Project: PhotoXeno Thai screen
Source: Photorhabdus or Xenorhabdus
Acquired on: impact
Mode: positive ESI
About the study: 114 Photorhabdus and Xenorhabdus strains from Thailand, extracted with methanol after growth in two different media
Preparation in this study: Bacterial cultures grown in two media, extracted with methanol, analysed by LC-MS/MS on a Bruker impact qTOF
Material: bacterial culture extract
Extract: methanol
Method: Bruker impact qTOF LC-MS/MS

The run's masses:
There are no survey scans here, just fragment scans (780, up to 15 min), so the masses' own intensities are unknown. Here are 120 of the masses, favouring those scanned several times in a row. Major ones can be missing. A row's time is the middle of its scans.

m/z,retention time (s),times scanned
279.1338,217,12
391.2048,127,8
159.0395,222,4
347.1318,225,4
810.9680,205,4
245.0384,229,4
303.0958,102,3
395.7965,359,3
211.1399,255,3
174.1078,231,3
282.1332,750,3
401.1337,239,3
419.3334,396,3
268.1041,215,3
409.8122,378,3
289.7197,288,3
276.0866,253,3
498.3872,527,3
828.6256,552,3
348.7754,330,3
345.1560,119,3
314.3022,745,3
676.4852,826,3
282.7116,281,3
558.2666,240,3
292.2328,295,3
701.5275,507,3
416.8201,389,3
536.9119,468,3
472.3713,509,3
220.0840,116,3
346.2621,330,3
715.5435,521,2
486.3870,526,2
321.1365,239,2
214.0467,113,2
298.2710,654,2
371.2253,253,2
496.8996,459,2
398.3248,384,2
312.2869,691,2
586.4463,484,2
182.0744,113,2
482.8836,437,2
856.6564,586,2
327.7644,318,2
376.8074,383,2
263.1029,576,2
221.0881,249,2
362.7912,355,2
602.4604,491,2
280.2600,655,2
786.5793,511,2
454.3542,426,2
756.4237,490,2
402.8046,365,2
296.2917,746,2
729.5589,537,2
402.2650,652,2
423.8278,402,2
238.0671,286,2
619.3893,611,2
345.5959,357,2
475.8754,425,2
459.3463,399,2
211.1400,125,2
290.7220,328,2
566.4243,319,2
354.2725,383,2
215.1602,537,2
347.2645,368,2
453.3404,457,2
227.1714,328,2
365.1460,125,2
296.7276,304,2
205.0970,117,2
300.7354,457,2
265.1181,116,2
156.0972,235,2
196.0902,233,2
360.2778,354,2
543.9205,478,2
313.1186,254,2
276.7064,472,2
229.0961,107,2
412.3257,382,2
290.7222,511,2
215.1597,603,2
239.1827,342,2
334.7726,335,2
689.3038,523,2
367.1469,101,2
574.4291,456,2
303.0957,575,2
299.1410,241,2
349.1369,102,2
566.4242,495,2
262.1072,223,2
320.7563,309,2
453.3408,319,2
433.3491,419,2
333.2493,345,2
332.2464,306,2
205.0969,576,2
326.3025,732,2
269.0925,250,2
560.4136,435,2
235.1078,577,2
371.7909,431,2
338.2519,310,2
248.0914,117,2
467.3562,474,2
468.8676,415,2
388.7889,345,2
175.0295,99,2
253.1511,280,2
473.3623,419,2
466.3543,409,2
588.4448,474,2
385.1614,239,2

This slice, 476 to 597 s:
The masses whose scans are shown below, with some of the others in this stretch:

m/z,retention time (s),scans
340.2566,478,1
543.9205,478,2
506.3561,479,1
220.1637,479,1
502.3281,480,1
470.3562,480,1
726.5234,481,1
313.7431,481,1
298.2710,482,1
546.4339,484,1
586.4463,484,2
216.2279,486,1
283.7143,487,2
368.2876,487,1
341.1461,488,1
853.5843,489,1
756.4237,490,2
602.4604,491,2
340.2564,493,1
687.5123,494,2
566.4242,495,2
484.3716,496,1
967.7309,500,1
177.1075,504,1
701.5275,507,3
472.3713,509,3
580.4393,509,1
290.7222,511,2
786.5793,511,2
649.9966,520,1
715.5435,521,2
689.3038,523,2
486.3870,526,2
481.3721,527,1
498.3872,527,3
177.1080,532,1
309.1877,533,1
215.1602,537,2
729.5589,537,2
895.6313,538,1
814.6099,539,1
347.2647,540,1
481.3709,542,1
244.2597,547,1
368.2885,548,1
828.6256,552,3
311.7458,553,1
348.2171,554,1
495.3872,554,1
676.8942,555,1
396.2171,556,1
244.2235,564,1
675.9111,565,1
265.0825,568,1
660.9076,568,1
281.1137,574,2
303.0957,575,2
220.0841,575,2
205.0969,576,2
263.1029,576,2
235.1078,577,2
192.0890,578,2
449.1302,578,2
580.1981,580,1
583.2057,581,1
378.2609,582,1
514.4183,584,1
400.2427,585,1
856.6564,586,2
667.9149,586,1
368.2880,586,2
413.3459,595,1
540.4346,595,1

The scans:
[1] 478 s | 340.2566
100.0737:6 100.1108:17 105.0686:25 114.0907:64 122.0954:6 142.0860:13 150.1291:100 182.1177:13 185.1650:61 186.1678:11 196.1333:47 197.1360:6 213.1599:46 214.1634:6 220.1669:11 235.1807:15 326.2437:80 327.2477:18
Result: Best ion formula, uncertain: C18H34N3O3+. Possibly formed in the source. Estimated probability 0.71.
Peak formulas, by exact mass:
326.2437: C17H32N3O3+
235.1807: C14H23N2O+
220.1669: C14H22NO+
213.1599: C11H21N2O2+
196.1333: C11H18NO2+
185.1650: C10H21N2O+
182.1177: C10H16NO2+
142.0860: C7H12NO2+
122.0954: C8H12N+
114.0907: C6H12NO+
105.0686: C8H9+
100.1108: C6H14N+
100.0737: C5H10NO+

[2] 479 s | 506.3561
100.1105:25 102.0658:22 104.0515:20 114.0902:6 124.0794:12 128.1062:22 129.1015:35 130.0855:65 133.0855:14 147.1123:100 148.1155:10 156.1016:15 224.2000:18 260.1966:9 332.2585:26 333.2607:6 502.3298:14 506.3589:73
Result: Ion C28H48N3O5+, likely [M+H]+ of C28H47N3O5; structure open. This scan alone may not settle the call. Estimated probability 0.74.
Peak formulas, by exact mass:
506.3589: C28H48N3O5+ precursor
332.2585: C21H34NO2+
224.2000: C14H26NO+
156.1016: C8H14NO2+
147.1123: C6H15N2O2+
130.0855: C6H12NO2+
129.1015: C6H13N2O+
128.1062: C7H14NO+
114.0902: C6H12NO+
102.0658: C3H8N3O+
100.1105: C6H14N+

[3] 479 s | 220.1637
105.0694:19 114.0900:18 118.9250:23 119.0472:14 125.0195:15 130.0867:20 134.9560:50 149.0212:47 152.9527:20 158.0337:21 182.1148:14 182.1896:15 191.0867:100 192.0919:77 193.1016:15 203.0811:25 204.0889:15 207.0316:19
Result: No confident match or formula.

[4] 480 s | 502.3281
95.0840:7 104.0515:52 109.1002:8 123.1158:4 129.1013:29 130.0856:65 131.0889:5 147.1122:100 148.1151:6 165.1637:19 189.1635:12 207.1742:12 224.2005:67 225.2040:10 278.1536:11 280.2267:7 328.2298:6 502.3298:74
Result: Ion C25H48N3O5S+, likely [M+H]+ of C25H47N3O5S; structure open. Estimated probability 0.82. Class: Carboxylic acids and derivatives.
Peak formulas, by exact mass:
502.3298: C25H48N3O5S+ precursor
328.2298: C18H34NO2S+
280.2267: C17H30NO2+
278.1536: C11H24N3O3S+
224.2005: C14H26NO+
207.1742: C14H23O+
189.1635: C14H21+
165.1637: C12H21+
147.1122: C6H15N2O2+
130.0856: C6H12NO2+
129.1013: C6H13N2O+
123.1158: C9H15+
109.1002: C8H13+
104.0515: C4H10NS+
95.0840: C7H11+
Possible structures for C25H47N3O5S [M+H]+ (probability):
10% CCCCC=CCCCCCC(O)CC(=O)NC(CCSC)C(=O)NC(CCCCN)C(=O)O (in silico)
90% something else

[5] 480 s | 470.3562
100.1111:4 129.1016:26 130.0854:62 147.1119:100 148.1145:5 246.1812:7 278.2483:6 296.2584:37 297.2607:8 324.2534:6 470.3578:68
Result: Best ion formula, uncertain: C25H48N3O5+. Estimated probability 0.54.
Peak formulas, by exact mass:
470.3578: C25H48N3O5+ precursor
324.2534: C19H34NO3+
296.2584: C18H34NO2+
278.2483: C18H32NO+
147.1119: C6H15N2O2+
130.0854: C6H12NO2+
129.1016: C6H13N2O+
100.1111: C6H14N+

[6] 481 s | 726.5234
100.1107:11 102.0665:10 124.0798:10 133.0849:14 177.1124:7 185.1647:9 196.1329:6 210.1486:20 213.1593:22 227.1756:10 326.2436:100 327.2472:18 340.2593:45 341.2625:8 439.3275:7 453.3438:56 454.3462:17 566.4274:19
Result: Ion C40H68N7O5+, likely [M+H]+ of C40H67N7O5; structure open. Estimated probability 0.74.
Peak formulas, by exact mass:
213.1593: C11H21N2O2+
210.1486: C12H20NO2+
196.1329: C11H18NO2+
185.1647: C10H21N2O+
102.0665: C3H8N3O+
100.1107: C6H14N+

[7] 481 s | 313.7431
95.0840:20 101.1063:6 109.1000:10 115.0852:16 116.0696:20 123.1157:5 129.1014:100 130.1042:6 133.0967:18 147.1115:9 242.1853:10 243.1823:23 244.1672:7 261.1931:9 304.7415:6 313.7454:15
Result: By mass alone: 101.1063 C5H13N2+.

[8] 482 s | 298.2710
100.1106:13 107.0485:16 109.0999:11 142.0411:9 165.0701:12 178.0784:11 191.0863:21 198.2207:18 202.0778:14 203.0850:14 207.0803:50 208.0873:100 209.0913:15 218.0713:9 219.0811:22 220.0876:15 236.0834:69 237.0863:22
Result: Best ion formula, uncertain: C18H36NO2+. This scan alone may not settle the call. Some main peaks are unassigned, so the spectrum may be mixed.

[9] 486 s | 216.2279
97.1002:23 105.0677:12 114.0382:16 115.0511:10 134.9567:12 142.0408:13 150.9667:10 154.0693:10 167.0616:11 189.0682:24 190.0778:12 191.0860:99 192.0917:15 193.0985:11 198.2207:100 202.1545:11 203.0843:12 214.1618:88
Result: Not annotated.

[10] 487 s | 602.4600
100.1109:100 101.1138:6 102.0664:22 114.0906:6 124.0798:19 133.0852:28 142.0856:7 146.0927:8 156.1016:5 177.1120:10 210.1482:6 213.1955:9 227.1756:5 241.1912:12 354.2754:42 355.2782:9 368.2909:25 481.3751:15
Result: Ion C34H60N5O4+, likely [M+H]+ of C34H59N5O4; structure open. Estimated probability 0.97. Class: Carboxylic acids and derivatives.
Peak formulas, by exact mass:
213.1955: C12H25N2O+
210.1482: C12H20NO2+
156.1016: C8H14NO2+
142.0856: C7H12NO2+
114.0906: C6H12NO+
102.0664: C3H8N3O+
100.1109: C6H14N+
Possible structures for C34H59N5O4 [M+H]+ (probability):
15% CC(C)CC(N)C(=O)NC(CC(C)C)C(=O)N(C)C(CC(C)C)C(=O)N(C)C(CC(C)C)C(=O)NCCc1ccccc1
85% something else

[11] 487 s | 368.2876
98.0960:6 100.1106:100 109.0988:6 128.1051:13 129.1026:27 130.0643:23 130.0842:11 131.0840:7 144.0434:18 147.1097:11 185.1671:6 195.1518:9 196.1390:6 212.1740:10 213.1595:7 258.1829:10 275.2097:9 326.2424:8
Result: By mass alone: 100.1106 C6H14N+, 98.0960 C6H12N+. Formula candidates: C20H38N3O3+, score 0.33.

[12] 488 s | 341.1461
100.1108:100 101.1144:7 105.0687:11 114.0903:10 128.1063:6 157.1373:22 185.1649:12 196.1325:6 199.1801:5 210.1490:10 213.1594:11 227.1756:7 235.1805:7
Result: Ion C19H21N2O4+, likely [M+H]+ of C19H20N2O4; structure open. Estimated probability 0.86. Class: Carboxylic acids and derivatives. This scan alone may not settle the call.
Peak formulas, by exact mass:
128.1063: C7H14NO+
114.0903: C6H12NO+
105.0687: C8H9+
100.1108: C6H14N+

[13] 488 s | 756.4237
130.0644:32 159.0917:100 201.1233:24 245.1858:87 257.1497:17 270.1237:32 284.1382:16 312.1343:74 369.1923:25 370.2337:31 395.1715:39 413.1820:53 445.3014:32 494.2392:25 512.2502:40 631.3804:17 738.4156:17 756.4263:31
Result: Tentatively CCC(C)C1NC(=O)C(C(C)C)NC(=O)C(C(C)O)NC(=O)C(Cc2c[nH]c3ccccc23)NC(=O)C(NC(C)=O)C(C)OC(=O)C(CC(C)C)NC1=O or a related isomer (C38H57N7O9, [M+H]+). Estimated probability 0.52. Class: Peptidomimetics.
Peak formulas, by exact mass:
756.4263: C38H58N7O9+ precursor
738.4156: C38H56N7O8+
512.2502: C26H34N5O6+
284.1382: C16H18N3O2+
201.1233: C9H17N2O3+
159.0917: C10H11N2+
130.0644: C9H8N+
Possible structures for C38H57N7O9 [M+H]+ (probability):
38% CCC(C)C1NC(=O)C(C(C)C)NC(=O)C(C(C)O)NC(=O)C(Cc2c[nH]c3ccccc23)NC(=O)C(NC(C)=O)C(C)OC(=O)C(CC(C)C)NC1=O
62% something else

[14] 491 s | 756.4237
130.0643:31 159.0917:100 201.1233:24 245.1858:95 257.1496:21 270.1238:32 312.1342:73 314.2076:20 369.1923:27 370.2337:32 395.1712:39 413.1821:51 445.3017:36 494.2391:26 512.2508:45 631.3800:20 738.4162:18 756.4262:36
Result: Tentatively CCC(C)C1NC(=O)C(C(C)C)NC(=O)C(C(C)O)NC(=O)C(Cc2c[nH]c3ccccc23)NC(=O)C(NC(C)=O)C(C)OC(=O)C(CC(C)C)NC1=O or a related isomer (C38H57N7O9, [M+H]+). Estimated probability 0.52. Class: Peptidomimetics.
Peak formulas, by exact mass:
756.4262: C38H58N7O9+ precursor
738.4162: C38H56N7O8+
512.2508: C26H34N5O6+
201.1233: C9H17N2O3+
159.0917: C10H11N2+
130.0643: C9H8N+
Possible structures for C38H57N7O9 [M+H]+ (probability):
38% CCC(C)C1NC(=O)C(C(C)C)NC(=O)C(C(C)O)NC(=O)C(Cc2c[nH]c3ccccc23)NC(=O)C(NC(C)=O)C(C)OC(=O)C(CC(C)C)NC1=O
62% something else

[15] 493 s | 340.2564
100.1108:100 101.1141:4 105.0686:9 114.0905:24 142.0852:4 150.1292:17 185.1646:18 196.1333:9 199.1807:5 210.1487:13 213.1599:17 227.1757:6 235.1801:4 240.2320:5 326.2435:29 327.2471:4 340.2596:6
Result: By mass alone: 100.1108 C6H14N+. Formula candidates: C18H34N3O3+, score 0.24.

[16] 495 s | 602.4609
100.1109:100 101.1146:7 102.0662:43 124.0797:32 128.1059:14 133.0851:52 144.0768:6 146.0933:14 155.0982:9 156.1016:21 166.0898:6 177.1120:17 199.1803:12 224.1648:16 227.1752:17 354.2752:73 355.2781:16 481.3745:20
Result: Ion C34H60N5O4+, likely [M+H]+ of C34H59N5O4; structure open. Estimated probability 0.98. Class: Carboxylic acids and derivatives.
Peak formulas, by exact mass:
227.1752: C12H23N2O2+
224.1648: C13H22NO2+
199.1803: C11H23N2O+
156.1016: C8H14NO2+
144.0768: C5H10N3O2+
128.1059: C7H14NO+
102.0662: C3H8N3O+
100.1109: C6H14N+
Possible structures for C34H59N5O4 [M+H]+ (probability):
15% CC(C)CC(N)C(=O)NC(CC(C)C)C(=O)N(C)C(CC(C)C)C(=O)N(C)C(CC(C)C)C(=O)NCCc1ccccc1
85% something else

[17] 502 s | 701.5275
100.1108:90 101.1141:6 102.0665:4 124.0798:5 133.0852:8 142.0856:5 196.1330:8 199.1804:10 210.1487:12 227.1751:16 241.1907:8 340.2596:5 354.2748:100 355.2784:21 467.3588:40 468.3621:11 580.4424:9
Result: [M+H]+ of C39H68N6O5; probably Rhabdopeptide 700.5, CNC(C(=O)N(C)C(CC(C)C)C(=O)N(C)C(C(=O)N(C)C(C(=O)N(C)C(C(=O)NCCc1ccccc1)C(C)C)C(C)C)C(C)C)C(C)C or a near isomer. Estimated probability 0.75. Class: Carboxylic acids and derivatives.
Peak formulas, by exact mass:
241.1907: C13H25N2O2+
227.1751: C12H23N2O2+
210.1487: C12H20NO2+
199.1804: C11H23N2O+
196.1330: C11H18NO2+
142.0856: C7H12NO2+
102.0665: C3H8N3O+
100.1108: C6H14N+

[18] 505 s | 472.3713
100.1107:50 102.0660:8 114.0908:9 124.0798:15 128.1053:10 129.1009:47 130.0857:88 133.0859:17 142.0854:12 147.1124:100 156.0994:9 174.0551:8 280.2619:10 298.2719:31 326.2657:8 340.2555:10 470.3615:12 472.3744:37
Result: Best ion formula, uncertain: C25H50N3O5+. Estimated probability 0.55.
Peak formulas, by exact mass:
472.3744: C25H50N3O5+ precursor
340.2555: C18H34N3O3+
326.2657: C19H36NO3+
298.2719: C18H36NO2+
280.2619: C18H34NO+
174.0551: C10H8NO2+
156.0994: C8H14NO2+
147.1124: C6H15N2O2+
142.0854: C7H12NO2+
130.0857: C6H12NO2+
129.1009: C6H13N2O+
128.1053: C7H14NO+
114.0908: C6H12NO+
102.0660: C3H8N3O+
100.1107: C6H14N+

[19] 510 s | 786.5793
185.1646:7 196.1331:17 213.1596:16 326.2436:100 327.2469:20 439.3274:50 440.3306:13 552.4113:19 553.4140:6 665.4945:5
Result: Tentatively CNC(C(=O)NC(C(=O)N(C)C(C(=O)N(C)C(C(=O)N(C)C(C(=O)N(C)C(C(=O)NCCc1ccccc1)C(C)C)C(C)C)C(C)C)C(C)C)C(C)C)C(C)C or a related isomer (C43H75N7O6, [M+H]+). Estimated probability 0.51. Class: Carboxylic acids and derivatives.
Peak formulas, by exact mass:
213.1596: C11H21N2O2+
196.1331: C11H18NO2+
185.1646: C10H21N2O+
Possible structures for C43H75N7O6 [M+H]+ (probability):
33% CNC(C(=O)NC(C(=O)N(C)C(C(=O)N(C)C(C(=O)N(C)C(C(=O)N(C)C(C(=O)NCCc1ccccc1)C(C)C)C(C)C)C(C)C)C(C)C)C(C)C)C(C)C
4% CC(C)C(N)C(=O)N(C)C(C(=O)N(C)C(C(=O)N(C)C(C(=O)N(C)C(C(=O)N(C)C(C(=O)NCCc1ccccc1)C(C)C)C(C)C)C(C)C)C(C)C)C(C)C (in silico)
63% something else

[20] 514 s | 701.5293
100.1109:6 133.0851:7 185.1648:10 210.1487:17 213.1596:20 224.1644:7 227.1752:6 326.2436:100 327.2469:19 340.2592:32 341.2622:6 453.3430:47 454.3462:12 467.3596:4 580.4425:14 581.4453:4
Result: [M+H]+ of C39H68N6O5; probably Rhabdopeptide 700.5, CNC(C(=O)N(C)C(CC(C)C)C(=O)N(C)C(C(=O)N(C)C(C(=O)N(C)C(C(=O)NCCc1ccccc1)C(C)C)C(C)C)C(C)C)C(C)C or a near isomer. Estimated probability 0.71. Class: Carboxylic acids and derivatives.
Peak formulas, by exact mass:
227.1752: C12H23N2O2+
224.1644: C13H22NO2+
213.1596: C11H21N2O2+
210.1487: C12H20NO2+
185.1648: C10H21N2O+
100.1109: C6H14N+

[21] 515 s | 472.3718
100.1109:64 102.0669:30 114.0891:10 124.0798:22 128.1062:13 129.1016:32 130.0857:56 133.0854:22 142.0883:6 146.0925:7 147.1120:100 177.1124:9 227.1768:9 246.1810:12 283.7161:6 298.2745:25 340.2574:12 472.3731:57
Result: Best ion formula, uncertain: C25H50N3O5+. Estimated probability 0.55.
Peak formulas, by exact mass:
472.3731: C25H50N3O5+ precursor
298.2745: C18H36NO2+
147.1120: C6H15N2O2+
146.0925: C5H12N3O2+
130.0857: C6H12NO2+
129.1016: C6H13N2O+
128.1062: C7H14NO+
114.0891: C6H12NO+
100.1109: C6H14N+

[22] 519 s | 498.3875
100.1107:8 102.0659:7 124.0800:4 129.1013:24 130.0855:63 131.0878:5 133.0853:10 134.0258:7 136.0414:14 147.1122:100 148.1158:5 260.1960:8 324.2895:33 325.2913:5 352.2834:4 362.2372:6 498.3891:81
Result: Ion C27H52N3O5+, likely [M+H]+ of C27H51N3O5; structure open. Estimated probability 0.78.
Peak formulas, by exact mass:
498.3891: C27H52N3O5+ precursor
352.2834: C21H38NO3+
324.2895: C20H38NO2+
260.1960: C12H26N3O3+
147.1122: C6H15N2O2+
130.0855: C6H12NO2+
129.1013: C6H13N2O+
102.0659: C3H8N3O+
100.1107: C6H14N+

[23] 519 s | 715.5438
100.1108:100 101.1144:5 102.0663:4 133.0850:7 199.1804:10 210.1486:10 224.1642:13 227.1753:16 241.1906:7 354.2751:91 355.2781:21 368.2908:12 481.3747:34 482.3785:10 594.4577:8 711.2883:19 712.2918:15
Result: Ion C40H71N6O5+, likely [M+H]+ of C40H70N6O5; structure open. Estimated probability 0.90. Class: Carboxylic acids and derivatives.
Peak formulas, by exact mass:
241.1906: C13H25N2O2+
227.1753: C12H23N2O2+
224.1642: C13H22NO2+
210.1486: C12H20NO2+
199.1804: C11H23N2O+
102.0663: C3H8N3O+
100.1108: C6H14N+

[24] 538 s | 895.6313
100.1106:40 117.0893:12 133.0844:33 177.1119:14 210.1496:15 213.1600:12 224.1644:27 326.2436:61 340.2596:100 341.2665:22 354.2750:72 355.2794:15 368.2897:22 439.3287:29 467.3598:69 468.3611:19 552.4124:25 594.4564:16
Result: By mass alone: 100.1106 C6H14N+.

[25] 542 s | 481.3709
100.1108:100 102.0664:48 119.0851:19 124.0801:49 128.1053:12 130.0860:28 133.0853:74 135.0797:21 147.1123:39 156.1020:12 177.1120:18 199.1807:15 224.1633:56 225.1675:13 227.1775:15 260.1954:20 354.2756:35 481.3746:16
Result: By mass alone: 100.1108 C6H14N+. Formula candidates: C26H49N4O4+, score 0.10.

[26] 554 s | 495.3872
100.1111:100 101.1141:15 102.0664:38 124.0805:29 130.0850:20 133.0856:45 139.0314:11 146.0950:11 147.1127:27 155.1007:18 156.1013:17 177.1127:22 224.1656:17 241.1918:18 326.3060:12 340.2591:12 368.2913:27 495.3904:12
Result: By mass alone: 100.1111 C6H14N+.

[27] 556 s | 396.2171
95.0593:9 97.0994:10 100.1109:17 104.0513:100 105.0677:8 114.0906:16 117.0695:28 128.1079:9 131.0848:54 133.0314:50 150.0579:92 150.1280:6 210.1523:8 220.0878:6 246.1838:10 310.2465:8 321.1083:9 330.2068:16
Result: Ion C21H34NO4S+, likely [M+H]+ of C21H33NO4S; structure open. Estimated probability 0.90. Class: Carboxylic acids and derivatives.
Peak formulas, by exact mass:
246.1838: C16H24NO+
150.1280: C10H16N+
150.0579: C5H12NO2S+
133.0314: C5H9O2S+
131.0848: C10H11+
128.1079: C7H14NO+
117.0695: C9H9+
114.0906: C6H12NO+
105.0677: C8H9+
104.0513: C4H10NS+
100.1109: C6H14N+
97.0994: C7H13+

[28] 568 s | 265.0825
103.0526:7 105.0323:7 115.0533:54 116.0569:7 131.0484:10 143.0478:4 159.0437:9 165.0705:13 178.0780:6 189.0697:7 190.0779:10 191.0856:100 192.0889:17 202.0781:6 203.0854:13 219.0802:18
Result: The ion is C17H13O3+. Estimated probability 1.00.
Peak formulas, by exact mass:
219.0802: C16H11O+
203.0854: C16H11+
191.0856: C15H11+
189.0697: C15H9+
165.0705: C13H9+
159.0437: C10H7O2+
143.0478: C10H7O+
131.0484: C9H7O+
115.0533: C9H7+
105.0323: C7H5O+
103.0526: C8H7+

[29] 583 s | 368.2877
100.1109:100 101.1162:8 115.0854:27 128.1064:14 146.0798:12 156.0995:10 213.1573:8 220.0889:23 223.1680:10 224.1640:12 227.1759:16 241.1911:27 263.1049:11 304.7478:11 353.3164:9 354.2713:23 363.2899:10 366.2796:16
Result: By mass alone: 146.0798 C6H12NO3+, 115.0854 C5H11N2O+, 100.1109 C6H14N+. Formula candidates: C20H38N3O3+, score 0.20.

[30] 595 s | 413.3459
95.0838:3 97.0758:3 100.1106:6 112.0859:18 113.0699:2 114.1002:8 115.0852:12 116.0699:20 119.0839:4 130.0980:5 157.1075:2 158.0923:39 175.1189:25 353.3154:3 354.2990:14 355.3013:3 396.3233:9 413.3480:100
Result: [M+H]+, C22H44N4O3, CCCCCCCCCCCCCCCC(=O)NC(CCCN=C(N)N)C(=O)O, C16:0 N-Acyl Arginine [level 2] Branching and double-bond position are not determined by this spectrum.
Peak formulas, by exact mass:
413.3480: C22H45N4O3+ precursor
396.3233: C22H42N3O3+
354.2990: C21H40NO3+
353.3154: C21H41N2O2+
175.1189: C6H15N4O2+
158.0923: C6H12N3O2+
157.1075: C6H13N4O+
116.0699: C5H10NO2+
115.0852: C5H11N2O+
114.1002: C5H12N3+
113.0699: C5H9N2O+
112.0859: C5H10N3+
97.0758: C5H9N2+
95.0838: C7H11+

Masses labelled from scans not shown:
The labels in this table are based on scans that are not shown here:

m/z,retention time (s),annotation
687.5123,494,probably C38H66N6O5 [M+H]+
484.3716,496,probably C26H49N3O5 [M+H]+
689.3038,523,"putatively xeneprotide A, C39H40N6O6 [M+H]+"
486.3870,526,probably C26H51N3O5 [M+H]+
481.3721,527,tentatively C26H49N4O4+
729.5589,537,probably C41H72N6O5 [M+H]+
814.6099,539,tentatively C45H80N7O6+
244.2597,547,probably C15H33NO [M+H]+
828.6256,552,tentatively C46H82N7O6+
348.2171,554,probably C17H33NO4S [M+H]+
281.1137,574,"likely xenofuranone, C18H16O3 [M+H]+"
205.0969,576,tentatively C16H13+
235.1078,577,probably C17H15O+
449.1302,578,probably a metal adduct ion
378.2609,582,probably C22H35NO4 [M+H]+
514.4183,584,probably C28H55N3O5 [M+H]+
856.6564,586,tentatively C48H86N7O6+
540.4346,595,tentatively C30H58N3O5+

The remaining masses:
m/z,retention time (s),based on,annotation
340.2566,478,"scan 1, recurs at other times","tentatively C18H34N3O3+ (perhaps background, or a peak's tail)"
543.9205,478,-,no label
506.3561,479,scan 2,probably C28H47N3O5 [M+H]+
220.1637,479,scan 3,no label
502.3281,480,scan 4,probably C25H47N3O5S [M+H]+
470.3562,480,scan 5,tentatively C25H48N3O5+
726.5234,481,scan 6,probably C40H67N7O5 [M+H]+
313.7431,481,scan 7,no label
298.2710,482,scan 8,tentatively C18H36NO2+ (the spectrum may be mixed)
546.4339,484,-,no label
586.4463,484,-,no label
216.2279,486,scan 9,no label
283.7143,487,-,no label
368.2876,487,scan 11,no label
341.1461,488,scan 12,probably C19H20N2O4 [M+H]+
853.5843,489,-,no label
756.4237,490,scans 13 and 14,"tentatively CCC(C)C1NC(=O)C(C(C)C)NC(=O)C(C(C)O)NC(=O)C(Cc2c[nH]c3ccccc23)NC(=O)C(NC(C)=O)C(C)OC(=O)C(CC(C)C)NC1=O or an isomer, C38H57N7O9 [M+H]+"
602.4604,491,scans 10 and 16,probably C34H59N5O4 [M+H]+
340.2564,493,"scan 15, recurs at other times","no label (perhaps background, or a peak's tail)"
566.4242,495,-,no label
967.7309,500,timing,probably [2M+H]+ of the molecule that gives 484.3716 (C26H49N3O5)
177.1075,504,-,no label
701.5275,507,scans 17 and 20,"likely Rhabdopeptide 700.5 or an isomer, C39H68N6O5 [M+H]+"
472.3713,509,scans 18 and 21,tentatively C25H50N3O5+
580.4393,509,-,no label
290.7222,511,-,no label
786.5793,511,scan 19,"tentatively CNC(C(=O)NC(C(=O)N(C)C(C(=O)N(C)C(C(=O)N(C)C(C(=O)N(C)C(C(=O)NCCc1ccccc1)C(C)C)C(C)C)C(C)C)C(C)C)C(C)C)C(C)C or an isomer, C43H75N7O6 [M+H]+"
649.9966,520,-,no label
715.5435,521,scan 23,probably C40H70N6O5 [M+H]+
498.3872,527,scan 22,probably C27H51N3O5 [M+H]+
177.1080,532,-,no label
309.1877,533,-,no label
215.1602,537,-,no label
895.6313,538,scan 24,no label
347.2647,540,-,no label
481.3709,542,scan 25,no label
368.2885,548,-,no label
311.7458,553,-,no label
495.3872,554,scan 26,no label
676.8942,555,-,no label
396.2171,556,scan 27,probably C21H33NO4S [M+H]+
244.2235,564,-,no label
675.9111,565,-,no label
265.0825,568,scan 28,C17H13O3+
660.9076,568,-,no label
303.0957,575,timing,probably [M+Na]+ of the molecule that gives 281.1137 (likely xenofuranone)
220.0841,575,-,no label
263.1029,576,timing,probably [M+H-H2O]+ of the molecule that gives 281.1137 (likely xenofuranone)
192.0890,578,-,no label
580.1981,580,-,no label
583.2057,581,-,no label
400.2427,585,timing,probably [M+Na]+ of the molecule that gives 378.2609 (C22H35NO4)
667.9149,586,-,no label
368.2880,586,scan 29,no label
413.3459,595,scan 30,"putatively C16:0 N-Acyl Arginine or an isomer, C22H44N4O3 [M+H]+"

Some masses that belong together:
- At 496 s, 2 masses probably come from one molecule, C26H49N3O5: 484.3716 [M+H]+ and 967.7309 [2M+H]+.
- At 574 s, 3 masses probably come from one molecule, likely xenofuranone (C18H16O3): 281.1137 [M+H]+, 303.0957 [M+Na]+ and 263.1029 [M+H-H2O]+.
- At 582 s, 2 masses probably come from one molecule, C22H35NO4: 378.2609 [M+H]+ and 400.2427 [M+Na]+.